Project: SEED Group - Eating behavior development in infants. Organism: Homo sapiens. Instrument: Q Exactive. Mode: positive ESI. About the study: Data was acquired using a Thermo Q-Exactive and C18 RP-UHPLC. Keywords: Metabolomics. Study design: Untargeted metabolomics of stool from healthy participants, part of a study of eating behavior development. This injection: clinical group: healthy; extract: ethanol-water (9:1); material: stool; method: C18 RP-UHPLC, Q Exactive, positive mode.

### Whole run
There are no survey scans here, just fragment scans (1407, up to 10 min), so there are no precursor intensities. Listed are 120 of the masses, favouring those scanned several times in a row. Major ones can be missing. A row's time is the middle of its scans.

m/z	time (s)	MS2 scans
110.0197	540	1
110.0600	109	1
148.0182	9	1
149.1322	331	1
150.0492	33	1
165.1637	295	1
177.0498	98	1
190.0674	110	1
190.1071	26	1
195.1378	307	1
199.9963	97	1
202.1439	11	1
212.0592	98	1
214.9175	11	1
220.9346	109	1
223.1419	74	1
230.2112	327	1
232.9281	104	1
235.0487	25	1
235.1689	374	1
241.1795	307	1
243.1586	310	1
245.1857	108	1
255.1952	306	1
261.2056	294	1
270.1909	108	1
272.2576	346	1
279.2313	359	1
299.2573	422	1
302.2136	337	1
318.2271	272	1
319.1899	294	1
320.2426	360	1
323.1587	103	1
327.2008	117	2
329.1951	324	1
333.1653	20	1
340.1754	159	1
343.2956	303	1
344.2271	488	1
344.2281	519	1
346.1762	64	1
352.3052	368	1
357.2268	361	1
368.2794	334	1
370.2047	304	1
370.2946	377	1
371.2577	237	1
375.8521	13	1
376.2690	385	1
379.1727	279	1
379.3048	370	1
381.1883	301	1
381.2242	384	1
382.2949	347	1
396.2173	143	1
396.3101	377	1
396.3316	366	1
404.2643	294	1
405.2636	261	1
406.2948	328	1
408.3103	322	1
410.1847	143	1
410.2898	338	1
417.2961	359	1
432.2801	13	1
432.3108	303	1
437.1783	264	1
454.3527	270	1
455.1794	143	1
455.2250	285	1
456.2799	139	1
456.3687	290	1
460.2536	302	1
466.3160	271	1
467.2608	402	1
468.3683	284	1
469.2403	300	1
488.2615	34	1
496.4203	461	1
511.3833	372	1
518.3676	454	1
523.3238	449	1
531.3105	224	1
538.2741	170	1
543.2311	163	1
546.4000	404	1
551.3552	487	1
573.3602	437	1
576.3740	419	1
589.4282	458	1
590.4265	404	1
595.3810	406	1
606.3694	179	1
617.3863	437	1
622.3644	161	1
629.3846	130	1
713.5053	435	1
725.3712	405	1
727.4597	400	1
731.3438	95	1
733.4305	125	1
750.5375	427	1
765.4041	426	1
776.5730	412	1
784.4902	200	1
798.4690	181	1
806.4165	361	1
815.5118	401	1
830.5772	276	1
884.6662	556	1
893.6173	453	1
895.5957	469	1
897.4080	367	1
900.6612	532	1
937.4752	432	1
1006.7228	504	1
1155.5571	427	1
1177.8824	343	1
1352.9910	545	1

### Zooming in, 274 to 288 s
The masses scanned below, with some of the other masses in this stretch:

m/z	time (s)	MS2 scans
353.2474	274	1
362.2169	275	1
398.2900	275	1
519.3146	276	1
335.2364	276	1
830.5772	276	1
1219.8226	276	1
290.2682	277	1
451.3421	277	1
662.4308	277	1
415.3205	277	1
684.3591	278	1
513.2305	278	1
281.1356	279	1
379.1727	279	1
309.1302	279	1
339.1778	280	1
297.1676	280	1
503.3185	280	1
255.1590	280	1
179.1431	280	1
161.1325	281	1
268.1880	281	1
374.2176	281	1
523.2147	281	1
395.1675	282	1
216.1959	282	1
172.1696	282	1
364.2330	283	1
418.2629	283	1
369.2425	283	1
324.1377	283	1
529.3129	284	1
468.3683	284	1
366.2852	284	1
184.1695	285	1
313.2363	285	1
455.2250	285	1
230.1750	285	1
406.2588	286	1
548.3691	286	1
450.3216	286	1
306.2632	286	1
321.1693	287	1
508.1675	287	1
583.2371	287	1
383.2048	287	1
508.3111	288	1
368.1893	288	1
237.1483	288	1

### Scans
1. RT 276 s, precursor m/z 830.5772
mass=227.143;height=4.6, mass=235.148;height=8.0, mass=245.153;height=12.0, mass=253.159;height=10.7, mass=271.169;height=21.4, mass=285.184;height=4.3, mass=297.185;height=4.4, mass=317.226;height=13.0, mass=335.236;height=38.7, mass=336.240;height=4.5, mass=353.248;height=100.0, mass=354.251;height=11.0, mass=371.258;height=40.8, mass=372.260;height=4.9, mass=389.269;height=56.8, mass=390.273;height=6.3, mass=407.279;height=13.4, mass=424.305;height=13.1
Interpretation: [2M+NH4]+ of C24H38O5; a weak lead is CC(CCC(=O)O)C1CCC2C3C(=O)C(O)C4CC(O)CCC4(C)C3CCC12C or something close to it. Confidence 0.69. Likely class: Steroids and steroid derivatives. Another ion of the same compound would help confirm this.
Peak assignments:
  424.305 C24H42NO5+
  407.279 C24H39O5+
  389.269 C24H37O4+
  371.258 C24H35O3+
  353.248 C24H33O2+
  335.236 C24H31O+
  317.226 C24H29+
  297.185 C20H25O2+
  285.184 C19H25O2+
  271.169 C18H23O2+
  253.159 C18H21O+
  245.153 C16H21O2+
  235.148 C18H19+
  227.143 C16H19O+

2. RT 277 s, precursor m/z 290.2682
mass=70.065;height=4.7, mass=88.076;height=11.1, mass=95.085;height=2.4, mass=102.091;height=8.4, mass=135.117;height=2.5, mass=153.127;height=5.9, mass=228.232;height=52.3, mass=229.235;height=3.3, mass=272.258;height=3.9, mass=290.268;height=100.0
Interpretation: [M+H]+ of C16H35NO3; probably 2-[decyl-[2-(2-hydroxyethoxy)ethyl]amino]ethanol, CCCCCCCCCCN(CCO)CCOCCO or a near isomer. Confidence 0.73. Likely class: Organonitrogen compounds.
Peak assignments:
  290.268 C16H36NO3+ precursor
  272.258 C16H34NO2+ (loss of H2O)
  228.232 C14H30NO+ (loss of C2H6O2)
  153.127 C10H17O+
  135.117 C10H15+
  102.091 C5H12NO+
  95.085 C7H11+
  88.076 C4H10NO+
  70.065 C4H8N+

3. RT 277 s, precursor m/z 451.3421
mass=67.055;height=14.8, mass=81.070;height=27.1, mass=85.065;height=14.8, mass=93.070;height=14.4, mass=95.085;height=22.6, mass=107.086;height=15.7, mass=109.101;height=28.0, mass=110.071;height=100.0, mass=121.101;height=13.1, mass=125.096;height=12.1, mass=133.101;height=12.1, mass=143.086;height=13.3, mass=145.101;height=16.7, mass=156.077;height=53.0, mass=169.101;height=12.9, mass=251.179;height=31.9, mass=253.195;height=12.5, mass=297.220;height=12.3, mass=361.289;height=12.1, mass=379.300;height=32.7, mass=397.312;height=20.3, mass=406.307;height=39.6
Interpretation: Tentative composition C27H47O5+. A better scan would help confirm this. Confidence 0.87.
Peak assignments:
  406.307 C25H42O4+•
  397.312 C27H41O2+ (loss of 3 H2O)
  379.300 C27H39O+
  361.289 C27H37+
  169.101 C13H13+
  145.101 C11H13+
  143.086 C11H11+
  125.096 C8H13O+
  121.101 C9H13+
  109.101 C8H13+
  107.086 C8H11+
  95.085 C7H11+
  93.070 C7H9+
  85.065 C5H9O+
  81.070 C6H9+
  67.055 C5H7+

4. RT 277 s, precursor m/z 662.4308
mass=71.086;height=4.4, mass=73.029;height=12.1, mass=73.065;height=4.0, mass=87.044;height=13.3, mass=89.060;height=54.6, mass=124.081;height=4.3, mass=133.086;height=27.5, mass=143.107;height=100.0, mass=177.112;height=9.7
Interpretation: Likely CCCCCC(=O)OCCOCCOCCOCCOCCOCCOCCOCCOCCOCCOCCOCCO (C30H60O14, [M+NH4]+). Confidence 0.72. Likely class: Fatty Acyls.
Candidates for C30H60O14 [M+NH4]+, with the chance of each:
  CCCCCC(=O)OCCOCCOCCOCCOCCOCCOCCOCCOCCOCCOCCOCCO (0.72)
  other (0.28)
Peak assignments:
  177.112 C8H17O4+ (piece *CCOCCOCCOCCO)
  143.107 C8H15O2+ (piece *CCOC(=O)CCCCC)
  89.060 C4H9O2+ (piece *CCOCCO)
  87.044 C4H7O2+
  73.065 C4H9O+
  73.029 C3H5O2+
  71.086 C5H11+ (piece *CCCCC)

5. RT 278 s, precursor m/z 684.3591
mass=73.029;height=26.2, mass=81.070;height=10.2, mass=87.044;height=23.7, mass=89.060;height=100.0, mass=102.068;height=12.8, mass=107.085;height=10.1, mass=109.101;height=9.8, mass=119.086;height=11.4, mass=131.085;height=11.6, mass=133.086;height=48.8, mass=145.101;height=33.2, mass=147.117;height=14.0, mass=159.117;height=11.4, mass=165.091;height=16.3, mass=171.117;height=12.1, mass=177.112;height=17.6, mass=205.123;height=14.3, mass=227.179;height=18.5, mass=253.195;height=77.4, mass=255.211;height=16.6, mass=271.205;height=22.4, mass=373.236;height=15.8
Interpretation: Ranked ion formulas (unconfirmed): C34H54NO13+ 0.59. Under C34H54NO13+: fragments: 373.236 C23H33O4+, 271.205 C19H27O+, 255.211 C19H27+, 253.195 C19H25+, 227.179 C17H23+, 205.123 C13H17O2+, 177.112 C8H17O4+, 171.117 C13H15+, 165.091 C10H13O2+, 159.117 C12H15+, 147.117 C11H15+, 145.101 C11H13+, 131.085 C10H11+, 119.086 C9H11+, 109.101 C8H13+, 107.085 C8H11+, 89.060 C4H9O2+, 87.044 C4H7O2+, 81.070 C6H9+, 73.029 C3H5O2+.

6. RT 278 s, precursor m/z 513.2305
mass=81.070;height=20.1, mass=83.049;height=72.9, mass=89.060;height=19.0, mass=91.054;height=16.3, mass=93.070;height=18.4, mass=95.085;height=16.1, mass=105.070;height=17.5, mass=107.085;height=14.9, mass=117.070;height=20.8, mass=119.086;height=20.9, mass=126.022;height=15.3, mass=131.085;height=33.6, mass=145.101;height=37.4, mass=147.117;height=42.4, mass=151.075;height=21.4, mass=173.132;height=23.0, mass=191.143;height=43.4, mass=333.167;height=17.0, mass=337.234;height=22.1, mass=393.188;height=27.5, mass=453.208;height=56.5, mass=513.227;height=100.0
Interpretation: Ion C23H38NaO11+, likely [M+Na]+ of C23H38O11; structure open. Another ion of the same compound would help confirm this. Confidence 0.77.
Peak assignments:
  513.227 C23H38NaO11+ precursor
  453.208 C21H34NaO9+ (loss of C2H4O2)
  393.188 C19H30NaO7+
  337.234 C18H34NaO4+
  333.167 C17H26NaO5+
  191.143 C13H19O+
  173.132 C13H17+
  151.075 C9H11O2+
  147.117 C11H15+
  145.101 C11H13+
  131.085 C10H11+
  119.086 C9H11+
  117.070 C9H9+
  107.085 C8H11+
  105.070 C8H9+
  95.085 C7H11+
  93.070 C7H9+
  91.054 C7H7+
  89.060 C4H9O2+
  83.049 C5H7O+
  81.070 C6H9+

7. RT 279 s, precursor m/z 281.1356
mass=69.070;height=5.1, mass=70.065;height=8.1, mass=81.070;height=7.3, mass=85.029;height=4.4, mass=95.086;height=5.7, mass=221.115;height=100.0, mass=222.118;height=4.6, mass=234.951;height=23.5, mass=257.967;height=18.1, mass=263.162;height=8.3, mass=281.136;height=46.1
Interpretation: Reads as metal adduct ion. Confidence 0.56.

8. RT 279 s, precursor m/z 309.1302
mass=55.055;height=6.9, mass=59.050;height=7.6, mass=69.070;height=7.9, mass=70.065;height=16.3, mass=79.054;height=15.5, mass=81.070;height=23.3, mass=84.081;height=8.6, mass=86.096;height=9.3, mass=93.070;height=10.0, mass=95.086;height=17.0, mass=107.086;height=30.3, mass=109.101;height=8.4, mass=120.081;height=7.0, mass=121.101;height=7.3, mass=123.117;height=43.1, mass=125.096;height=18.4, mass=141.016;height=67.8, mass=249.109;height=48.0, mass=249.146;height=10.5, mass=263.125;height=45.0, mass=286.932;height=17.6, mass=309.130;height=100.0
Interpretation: Losses from the precursor: CH2O2 to 263.125, C2H4O2 to 249.109. Low-mass fragments fit 125.096 C8H13O+, 123.117 C9H15+, 121.101 C9H13+, 109.101 C8H13+, 107.086 C8H11+, 95.086 C7H11+, 93.070 C7H9+, 86.096 C5H12N+, 84.081 C5H10N+, 81.070 C6H9+, 79.054 C6H7+, 70.065 C4H8N+, 69.070 C5H9+, 59.050 C3H7O+, 55.055 C4H7+. Ranked ion formulas (unconfirmed): C12H25N2O3S2+ 0.11.

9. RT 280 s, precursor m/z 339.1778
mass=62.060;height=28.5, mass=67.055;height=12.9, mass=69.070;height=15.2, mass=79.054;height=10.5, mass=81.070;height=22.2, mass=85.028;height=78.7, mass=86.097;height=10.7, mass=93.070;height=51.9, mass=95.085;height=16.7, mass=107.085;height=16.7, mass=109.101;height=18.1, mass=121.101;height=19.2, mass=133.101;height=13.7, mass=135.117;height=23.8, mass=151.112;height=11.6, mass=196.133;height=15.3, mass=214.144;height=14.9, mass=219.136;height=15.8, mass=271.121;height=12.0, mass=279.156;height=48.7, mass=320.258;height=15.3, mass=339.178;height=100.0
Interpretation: Losses from the precursor: C2H4O2 to 279.156. Low-mass fragments fit 135.117 C10H15+, 121.101 C9H13+, 109.101 C8H13+, 107.085 C8H11+, 95.085 C7H11+, 93.070 C7H9+, 86.097 C5H12N+, 85.028 C4H5O2+, 81.070 C6H9+, 79.054 C6H7+, 69.070 C5H9+, 67.055 C5H7+, 62.060 C2H8NO+.

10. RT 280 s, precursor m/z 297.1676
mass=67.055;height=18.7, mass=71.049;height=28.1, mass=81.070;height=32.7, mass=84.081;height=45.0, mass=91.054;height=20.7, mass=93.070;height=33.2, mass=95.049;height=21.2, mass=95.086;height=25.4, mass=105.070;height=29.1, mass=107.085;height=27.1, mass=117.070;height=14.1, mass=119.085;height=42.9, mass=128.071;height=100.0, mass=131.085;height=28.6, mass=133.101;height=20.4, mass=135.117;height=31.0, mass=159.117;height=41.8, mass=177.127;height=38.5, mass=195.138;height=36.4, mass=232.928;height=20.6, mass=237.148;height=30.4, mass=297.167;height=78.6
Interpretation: Losses from the precursor: C2H4O2 to 237.148. Low-mass fragments fit 159.117 C12H15+, 135.117 C10H15+, 131.085 C10H11+, 119.085 C9H11+, 117.070 C9H9+, 107.085 C8H11+, 105.070 C8H9+, 95.086 C7H11+, 95.049 C6H7O+, 93.070 C7H9+, 91.054 C7H7+, 84.081 C5H10N+, 81.070 C6H9+, 71.049 C4H7O+, 67.055 C5H7+.

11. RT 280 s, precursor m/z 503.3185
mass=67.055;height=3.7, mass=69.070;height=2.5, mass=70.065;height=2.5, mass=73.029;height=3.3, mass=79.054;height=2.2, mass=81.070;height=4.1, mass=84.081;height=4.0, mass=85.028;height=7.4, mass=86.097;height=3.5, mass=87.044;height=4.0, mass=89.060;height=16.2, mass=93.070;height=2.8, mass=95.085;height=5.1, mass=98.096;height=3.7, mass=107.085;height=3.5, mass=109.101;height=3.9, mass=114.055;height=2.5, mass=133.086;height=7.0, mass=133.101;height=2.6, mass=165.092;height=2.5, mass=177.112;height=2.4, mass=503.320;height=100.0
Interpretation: Low-mass fragments fit 165.092 C10H13O2+, 114.055 C5H8NO2+, 109.101 C8H13+, 107.085 C8H11+, 98.096 C6H12N+, 95.085 C7H11+, 93.070 C7H9+, 89.060 C4H9O2+, 87.044 C4H7O2+, 86.097 C5H12N+, 85.028 C4H5O2+, 84.081 C5H10N+, 81.070 C6H9+, 79.054 C6H7+, 73.029 C3H5O2+, 70.065 C4H8N+, 69.070 C5H9+, 67.055 C5H7+.

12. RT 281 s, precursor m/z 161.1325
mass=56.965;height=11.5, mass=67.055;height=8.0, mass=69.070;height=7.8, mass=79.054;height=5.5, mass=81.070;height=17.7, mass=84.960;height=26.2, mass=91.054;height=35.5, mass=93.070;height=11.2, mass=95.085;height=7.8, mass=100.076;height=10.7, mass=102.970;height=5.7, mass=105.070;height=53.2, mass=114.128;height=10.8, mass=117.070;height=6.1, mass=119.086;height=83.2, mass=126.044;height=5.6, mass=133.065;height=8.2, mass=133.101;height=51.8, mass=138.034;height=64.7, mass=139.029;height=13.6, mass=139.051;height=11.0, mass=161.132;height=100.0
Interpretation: Ion formula C12H17+; adduct and structure open. Possibly formed in the source. Confidence 1.00.
Peak assignments:
  161.132 C12H17+ precursor
  119.086 C9H11+ (loss of C3H6)
  117.070 C9H9+ (loss of C3H8)
  105.070 C8H9+ (loss of C4H8)
  95.085 C7H11+ (loss of C5H6)
  93.070 C7H9+ (loss of C5H8)
  91.054 C7H7+ (loss of C5H10)
  81.070 C6H9+ (loss of C6H8)
  79.054 C6H7+ (loss of C6H10)
  69.070 C5H9+ (loss of C7H8)
  67.055 C5H7+ (loss of C7H10)

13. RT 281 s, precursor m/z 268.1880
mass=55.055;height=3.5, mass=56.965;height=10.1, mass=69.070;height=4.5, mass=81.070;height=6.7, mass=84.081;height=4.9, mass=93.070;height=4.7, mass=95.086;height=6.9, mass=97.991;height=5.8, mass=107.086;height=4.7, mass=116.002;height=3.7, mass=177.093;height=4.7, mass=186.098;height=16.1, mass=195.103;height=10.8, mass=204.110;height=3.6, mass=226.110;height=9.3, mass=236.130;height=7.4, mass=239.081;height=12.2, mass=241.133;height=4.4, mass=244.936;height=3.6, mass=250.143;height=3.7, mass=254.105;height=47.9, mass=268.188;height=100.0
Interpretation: Ion formula C13H27NNaO3+; adduct and structure open. Another ion of the same compound would help confirm this.

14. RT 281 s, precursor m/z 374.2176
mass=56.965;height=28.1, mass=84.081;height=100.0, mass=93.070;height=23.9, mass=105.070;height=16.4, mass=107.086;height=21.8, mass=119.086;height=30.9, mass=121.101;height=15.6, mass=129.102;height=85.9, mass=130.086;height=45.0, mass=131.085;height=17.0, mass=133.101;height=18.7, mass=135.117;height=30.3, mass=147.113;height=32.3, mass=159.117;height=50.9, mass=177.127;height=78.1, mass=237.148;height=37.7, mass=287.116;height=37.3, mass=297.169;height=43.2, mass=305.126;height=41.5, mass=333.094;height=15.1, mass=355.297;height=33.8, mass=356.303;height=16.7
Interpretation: Tentative composition C18H32NO7+. A better scan would help confirm this. Confidence 0.82.
Peak assignments:
  297.169 C16H25O5+ (loss of C2H7NO2)
  237.148 C14H21O3+
  177.127 C12H17O+
  159.117 C12H15+
  135.117 C10H15+
  131.085 C10H11+
  121.101 C9H13+
  119.086 C9H11+
  107.086 C8H11+
  105.070 C8H9+
  93.070 C7H9+

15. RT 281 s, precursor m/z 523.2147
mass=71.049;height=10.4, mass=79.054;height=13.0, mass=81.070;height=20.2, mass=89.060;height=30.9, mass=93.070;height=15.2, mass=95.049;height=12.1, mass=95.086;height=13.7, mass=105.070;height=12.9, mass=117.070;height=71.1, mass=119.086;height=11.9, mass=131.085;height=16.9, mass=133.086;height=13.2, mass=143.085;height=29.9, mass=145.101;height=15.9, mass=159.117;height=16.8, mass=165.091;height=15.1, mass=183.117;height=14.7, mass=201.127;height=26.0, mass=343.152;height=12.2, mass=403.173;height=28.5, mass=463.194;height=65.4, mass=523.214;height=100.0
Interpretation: Losses from the precursor: C2H4O2 to 463.194, C6H12O6 to 343.152. Low-mass fragments fit 159.117 C12H15+, 145.101 C11H13+, 143.085 C11H11+, 131.085 C10H11+, 119.086 C9H11+, 117.070 C9H9+, 105.070 C8H9+, 95.086 C7H11+, 95.049 C6H7O+, 93.070 C7H9+, 89.060 C4H9O2+, 81.070 C6H9+, 79.054 C6H7+, 71.049 C4H7O+. Ranked ion formulas (unconfirmed): C21H35N2O13+ 0.28.

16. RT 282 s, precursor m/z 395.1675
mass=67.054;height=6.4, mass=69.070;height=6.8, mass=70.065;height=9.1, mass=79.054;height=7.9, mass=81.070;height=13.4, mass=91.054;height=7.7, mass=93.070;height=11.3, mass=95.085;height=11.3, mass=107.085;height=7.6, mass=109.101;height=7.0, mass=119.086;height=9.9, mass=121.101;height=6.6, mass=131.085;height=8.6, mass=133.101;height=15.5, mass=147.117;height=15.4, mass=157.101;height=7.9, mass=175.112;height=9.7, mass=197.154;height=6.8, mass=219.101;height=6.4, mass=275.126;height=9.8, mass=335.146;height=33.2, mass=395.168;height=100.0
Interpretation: Losses from the precursor: C2H4O2 to 335.146. Low-mass fragments fit 157.101 C12H13+, 147.117 C11H15+, 131.085 C10H11+, 121.101 C9H13+, 119.086 C9H11+, 109.101 C8H13+, 107.085 C8H11+, 95.085 C7H11+, 93.070 C7H9+, 91.054 C7H7+, 81.070 C6H9+, 79.054 C6H7+, 70.065 C4H8N+, 69.070 C5H9+, 67.054 C5H7+.

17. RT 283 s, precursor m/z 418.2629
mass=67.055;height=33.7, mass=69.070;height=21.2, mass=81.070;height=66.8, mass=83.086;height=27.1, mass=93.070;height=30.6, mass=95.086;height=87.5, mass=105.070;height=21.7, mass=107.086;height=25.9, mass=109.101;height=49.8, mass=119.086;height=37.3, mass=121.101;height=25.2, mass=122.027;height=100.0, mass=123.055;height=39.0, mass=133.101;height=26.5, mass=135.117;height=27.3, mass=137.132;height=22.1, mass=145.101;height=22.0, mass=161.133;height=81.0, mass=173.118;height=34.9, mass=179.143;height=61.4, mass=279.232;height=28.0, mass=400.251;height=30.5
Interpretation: Ion C21H40NO5S+, likely [M+H]+ of C21H39NO5S; structure open. Confidence 0.85.
Candidates for C21H39NO5S [M+H]+, with the chance of each:
  CCCCCC(O)C(CC=CCCCCCCCC(=O)O)SCC(N)C(=O)O (in silico) (0.12)
  other (0.88)
Peak assignments:
  400.251 C21H38NO4S+ (loss of H2O)
  279.232 C18H31O2+
  179.143 C12H19O+
  173.118 C9H17O3+
  161.133 C12H17+
  145.101 C11H13+
  137.132 C10H17+
  135.117 C10H15+
  122.027 C3H8NO2S+
  121.101 C9H13+
  119.086 C9H11+
  109.101 C8H13+
  107.086 C8H11+
  105.070 C8H9+
  95.086 C7H11+
  93.070 C7H9+
  83.086 C6H11+
  81.070 C6H9+
  69.070 C5H9+
  67.055 C5H7+

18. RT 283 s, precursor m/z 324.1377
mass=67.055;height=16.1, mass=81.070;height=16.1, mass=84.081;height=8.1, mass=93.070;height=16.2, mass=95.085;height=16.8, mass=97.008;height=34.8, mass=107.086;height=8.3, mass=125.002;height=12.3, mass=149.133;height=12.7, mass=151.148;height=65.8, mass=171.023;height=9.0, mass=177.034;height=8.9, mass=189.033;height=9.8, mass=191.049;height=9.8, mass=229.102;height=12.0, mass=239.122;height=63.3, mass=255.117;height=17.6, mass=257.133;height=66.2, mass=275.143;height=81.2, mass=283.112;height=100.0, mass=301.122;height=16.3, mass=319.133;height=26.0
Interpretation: Low-mass fragments fit 151.148 C11H19+, 149.133 C11H17+, 107.086 C8H11+, 95.085 C7H11+, 93.070 C7H9+, 84.081 C5H10N+, 81.070 C6H9+, 67.055 C5H7+.

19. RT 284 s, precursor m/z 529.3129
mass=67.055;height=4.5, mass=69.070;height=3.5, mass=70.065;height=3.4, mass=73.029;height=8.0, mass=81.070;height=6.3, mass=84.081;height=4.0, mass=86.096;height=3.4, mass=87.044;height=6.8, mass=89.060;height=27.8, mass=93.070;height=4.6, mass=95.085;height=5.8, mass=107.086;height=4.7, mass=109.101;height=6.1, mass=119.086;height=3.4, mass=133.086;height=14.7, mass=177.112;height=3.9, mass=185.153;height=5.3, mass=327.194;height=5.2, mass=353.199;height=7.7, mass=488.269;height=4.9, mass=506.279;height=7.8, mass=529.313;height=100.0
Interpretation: Low-mass fragments fit 119.086 C9H11+, 109.101 C8H13+, 107.086 C8H11+, 95.085 C7H11+, 93.070 C7H9+, 89.060 C4H9O2+, 87.044 C4H7O2+, 86.096 C5H12N+, 84.081 C5H10N+, 81.070 C6H9+, 73.029 C3H5O2+, 70.065 C4H8N+, 69.070 C5H9+, 67.055 C5H7+.

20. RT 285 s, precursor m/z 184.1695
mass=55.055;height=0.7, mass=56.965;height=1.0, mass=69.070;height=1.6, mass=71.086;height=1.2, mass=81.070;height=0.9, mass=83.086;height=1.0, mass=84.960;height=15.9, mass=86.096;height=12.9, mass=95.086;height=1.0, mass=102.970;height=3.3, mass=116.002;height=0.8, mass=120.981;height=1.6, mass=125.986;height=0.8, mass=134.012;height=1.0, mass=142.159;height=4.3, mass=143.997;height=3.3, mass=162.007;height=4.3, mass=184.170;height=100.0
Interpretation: Tentative composition C11H22NO+. Another ion of the same compound would help confirm this.

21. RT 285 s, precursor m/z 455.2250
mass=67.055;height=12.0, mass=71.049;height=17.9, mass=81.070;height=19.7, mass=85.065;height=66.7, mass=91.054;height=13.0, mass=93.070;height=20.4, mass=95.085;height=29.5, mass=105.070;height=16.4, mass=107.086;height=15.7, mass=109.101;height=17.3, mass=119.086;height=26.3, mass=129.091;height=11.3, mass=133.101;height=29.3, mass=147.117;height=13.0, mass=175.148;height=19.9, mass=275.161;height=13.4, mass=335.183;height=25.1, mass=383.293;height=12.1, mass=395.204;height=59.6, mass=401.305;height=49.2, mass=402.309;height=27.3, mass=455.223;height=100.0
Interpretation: Losses from the precursor: C2H4O2 to 395.204, C6H12O6 to 275.161. Low-mass fragments fit 147.117 C11H15+, 129.091 C7H13O2+, 119.086 C9H11+, 109.101 C8H13+, 107.086 C8H11+, 105.070 C8H9+, 95.085 C7H11+, 93.070 C7H9+, 91.054 C7H7+, 85.065 C5H9O+, 81.070 C6H9+, 71.049 C4H7O+, 67.055 C5H7+.

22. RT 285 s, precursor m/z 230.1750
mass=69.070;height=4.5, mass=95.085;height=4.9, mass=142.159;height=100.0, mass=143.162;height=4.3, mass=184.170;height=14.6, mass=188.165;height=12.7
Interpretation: Likely 2-acetamidodecanoic acid, CCCCCCCCC(NC(C)=O)C(=O)O (C12H23NO3, [M+H]+). Confidence 0.73. Likely class: Carboxylic acids and derivatives.
Candidates for C12H23NO3 [M+H]+, with the chance of each:
  2-acetamidodecanoic acid, CCCCCCCCC(NC(C)=O)C(=O)O (0.73)
  other (0.27)
Peak assignments:
  188.165 C10H22NO2+ (loss of C2H2O)
  184.170 C11H22NO+ (loss of CH2O2)
  142.159 C9H20N+ (loss of C3H4O3)
  95.085 C7H11+
  69.070 C5H9+

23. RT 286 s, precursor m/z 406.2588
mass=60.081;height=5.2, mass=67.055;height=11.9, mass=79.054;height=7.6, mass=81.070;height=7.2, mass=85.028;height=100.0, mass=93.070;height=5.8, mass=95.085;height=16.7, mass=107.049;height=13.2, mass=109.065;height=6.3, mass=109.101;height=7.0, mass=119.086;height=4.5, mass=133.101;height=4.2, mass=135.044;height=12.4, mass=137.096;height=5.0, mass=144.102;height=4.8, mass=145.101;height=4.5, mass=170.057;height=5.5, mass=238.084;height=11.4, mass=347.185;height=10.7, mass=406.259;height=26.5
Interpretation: Ion formula C23H36NO5+; adduct and structure open. Confidence 0.99. Likely class: Fatty Acyls.
Peak assignments:
  406.259 C23H36NO5+ precursor
  347.185 C20H27O5+ (loss of C3H9N)
  238.084 C12H14O5+•
  145.101 C11H13+
  144.102 C7H14NO2+
  137.096 C9H13O+
  135.044 C8H7O2+
  119.086 C9H11+
  109.101 C8H13+
  109.065 C7H9O+
  107.049 C7H7O+
  95.085 C7H11+
  93.070 C7H9+
  85.028 C4H5O2+
  81.070 C6H9+
  79.054 C6H7+
  67.055 C5H7+
  60.081 C3H10N+

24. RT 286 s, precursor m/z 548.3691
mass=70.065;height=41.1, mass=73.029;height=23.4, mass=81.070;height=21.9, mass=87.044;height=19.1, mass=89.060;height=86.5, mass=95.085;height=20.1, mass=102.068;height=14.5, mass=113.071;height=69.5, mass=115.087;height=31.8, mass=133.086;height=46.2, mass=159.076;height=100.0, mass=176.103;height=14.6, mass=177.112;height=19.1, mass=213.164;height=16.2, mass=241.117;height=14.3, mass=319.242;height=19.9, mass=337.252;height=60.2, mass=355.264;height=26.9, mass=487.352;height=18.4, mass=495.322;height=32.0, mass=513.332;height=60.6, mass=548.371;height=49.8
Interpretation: Ion C30H50N3O6+, likely [M+H]+ of C30H49N3O6; structure open. Confidence 0.83. Likely class: Steroids and steroid derivatives.
Candidates for C30H49N3O6 [M+H]+, with the chance of each:
  CC(CCC(=O)NC(CCCNC(N)=O)C(=O)O)C1CCC2C3CCC4CC(=O)CCC4(C)C3CC(O)C12C (in silico) (0.11)
  CC(CCC(=O)NC(CCCNC(N)=O)C(=O)O)C1CCC2C3C(O)CC4CC(=O)CCC4(C)C3CCC12C (in silico) (0.10)
  other (0.79)
Peak assignments:
  548.371 C30H50N3O6+ precursor
  513.332 C30H45N2O5+ (loss of H2O + NH3)
  495.322 C30H43N2O4+ (loss of 2 H2O + NH3)
  487.352 C29H47N2O4+ (loss of CH3NO2)
  355.264 C24H35O2+
  337.252 C24H33O+
  213.164 C16H21+
  176.103 C6H14N3O3+
  159.076 C6H11N2O3+
  115.087 C5H11N2O+
  113.071 C5H9N2O+
  95.085 C7H11+
  87.044 C4H7O2+
  81.070 C6H9+
  73.029 C3H5O2+
  70.065 C4H8N+

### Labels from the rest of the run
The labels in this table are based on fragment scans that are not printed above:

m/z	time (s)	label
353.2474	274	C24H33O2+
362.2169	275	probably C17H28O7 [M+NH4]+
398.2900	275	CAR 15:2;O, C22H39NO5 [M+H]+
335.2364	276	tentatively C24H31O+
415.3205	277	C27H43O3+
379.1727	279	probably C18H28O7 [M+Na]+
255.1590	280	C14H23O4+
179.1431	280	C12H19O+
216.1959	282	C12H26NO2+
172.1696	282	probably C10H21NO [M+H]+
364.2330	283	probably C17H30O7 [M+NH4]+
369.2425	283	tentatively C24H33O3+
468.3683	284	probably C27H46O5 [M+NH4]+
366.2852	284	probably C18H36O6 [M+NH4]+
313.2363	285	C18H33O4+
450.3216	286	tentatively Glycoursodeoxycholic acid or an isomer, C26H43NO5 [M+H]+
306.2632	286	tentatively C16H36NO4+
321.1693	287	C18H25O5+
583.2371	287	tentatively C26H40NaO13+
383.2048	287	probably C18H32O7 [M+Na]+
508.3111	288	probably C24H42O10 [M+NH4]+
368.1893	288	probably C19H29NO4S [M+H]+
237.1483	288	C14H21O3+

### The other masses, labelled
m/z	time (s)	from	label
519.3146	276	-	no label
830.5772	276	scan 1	tentatively CC(CCC(=O)O)C1CCC2C3C(=O)C(O)C4CC(O)CCC4(C)C3CCC12C or an isomer, C24H38O5 [2M+NH4]+
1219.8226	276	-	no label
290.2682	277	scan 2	likely 2-[decyl-[2-(2-hydroxyethoxy)ethyl]amino]ethanol or an isomer, C16H35NO3 [M+H]+, usually a lab contaminant
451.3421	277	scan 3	tentatively C27H47O5+
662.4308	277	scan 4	likely CCCCCC(=O)OCCOCCOCCOCCOCCOCCOCCOCCOCCOCCOCCOCCO, C30H60O14 [M+NH4]+, usually a lab contaminant
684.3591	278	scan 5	no label
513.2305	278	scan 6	probably C23H38O11 [M+Na]+
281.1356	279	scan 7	probably a metal adduct ion
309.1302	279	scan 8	no label
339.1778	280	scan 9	no label
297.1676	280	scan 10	no label
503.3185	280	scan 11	no label
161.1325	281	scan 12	C12H17+
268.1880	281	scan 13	probably C13H27NNaO3+
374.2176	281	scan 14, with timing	probably [M+NH4]+ of the molecule that gives 379.1727 (C18H28O7)
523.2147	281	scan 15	no label
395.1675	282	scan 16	no label
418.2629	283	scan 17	probably C21H39NO5S [M+H]+
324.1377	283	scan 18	no label
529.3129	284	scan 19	no label
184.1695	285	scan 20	tentatively C11H22NO+
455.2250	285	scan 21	no label
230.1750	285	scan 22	likely 2-acetamidodecanoic acid, C12H23NO3 [M+H]+
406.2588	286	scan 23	C23H36NO5+
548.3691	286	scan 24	probably C30H49N3O6 [M+H]+
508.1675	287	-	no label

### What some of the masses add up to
- At 279 s, 2 masses probably come from one molecule, C18H28O7: 379.1727 [M+Na]+ and 374.2176 [M+NH4]+.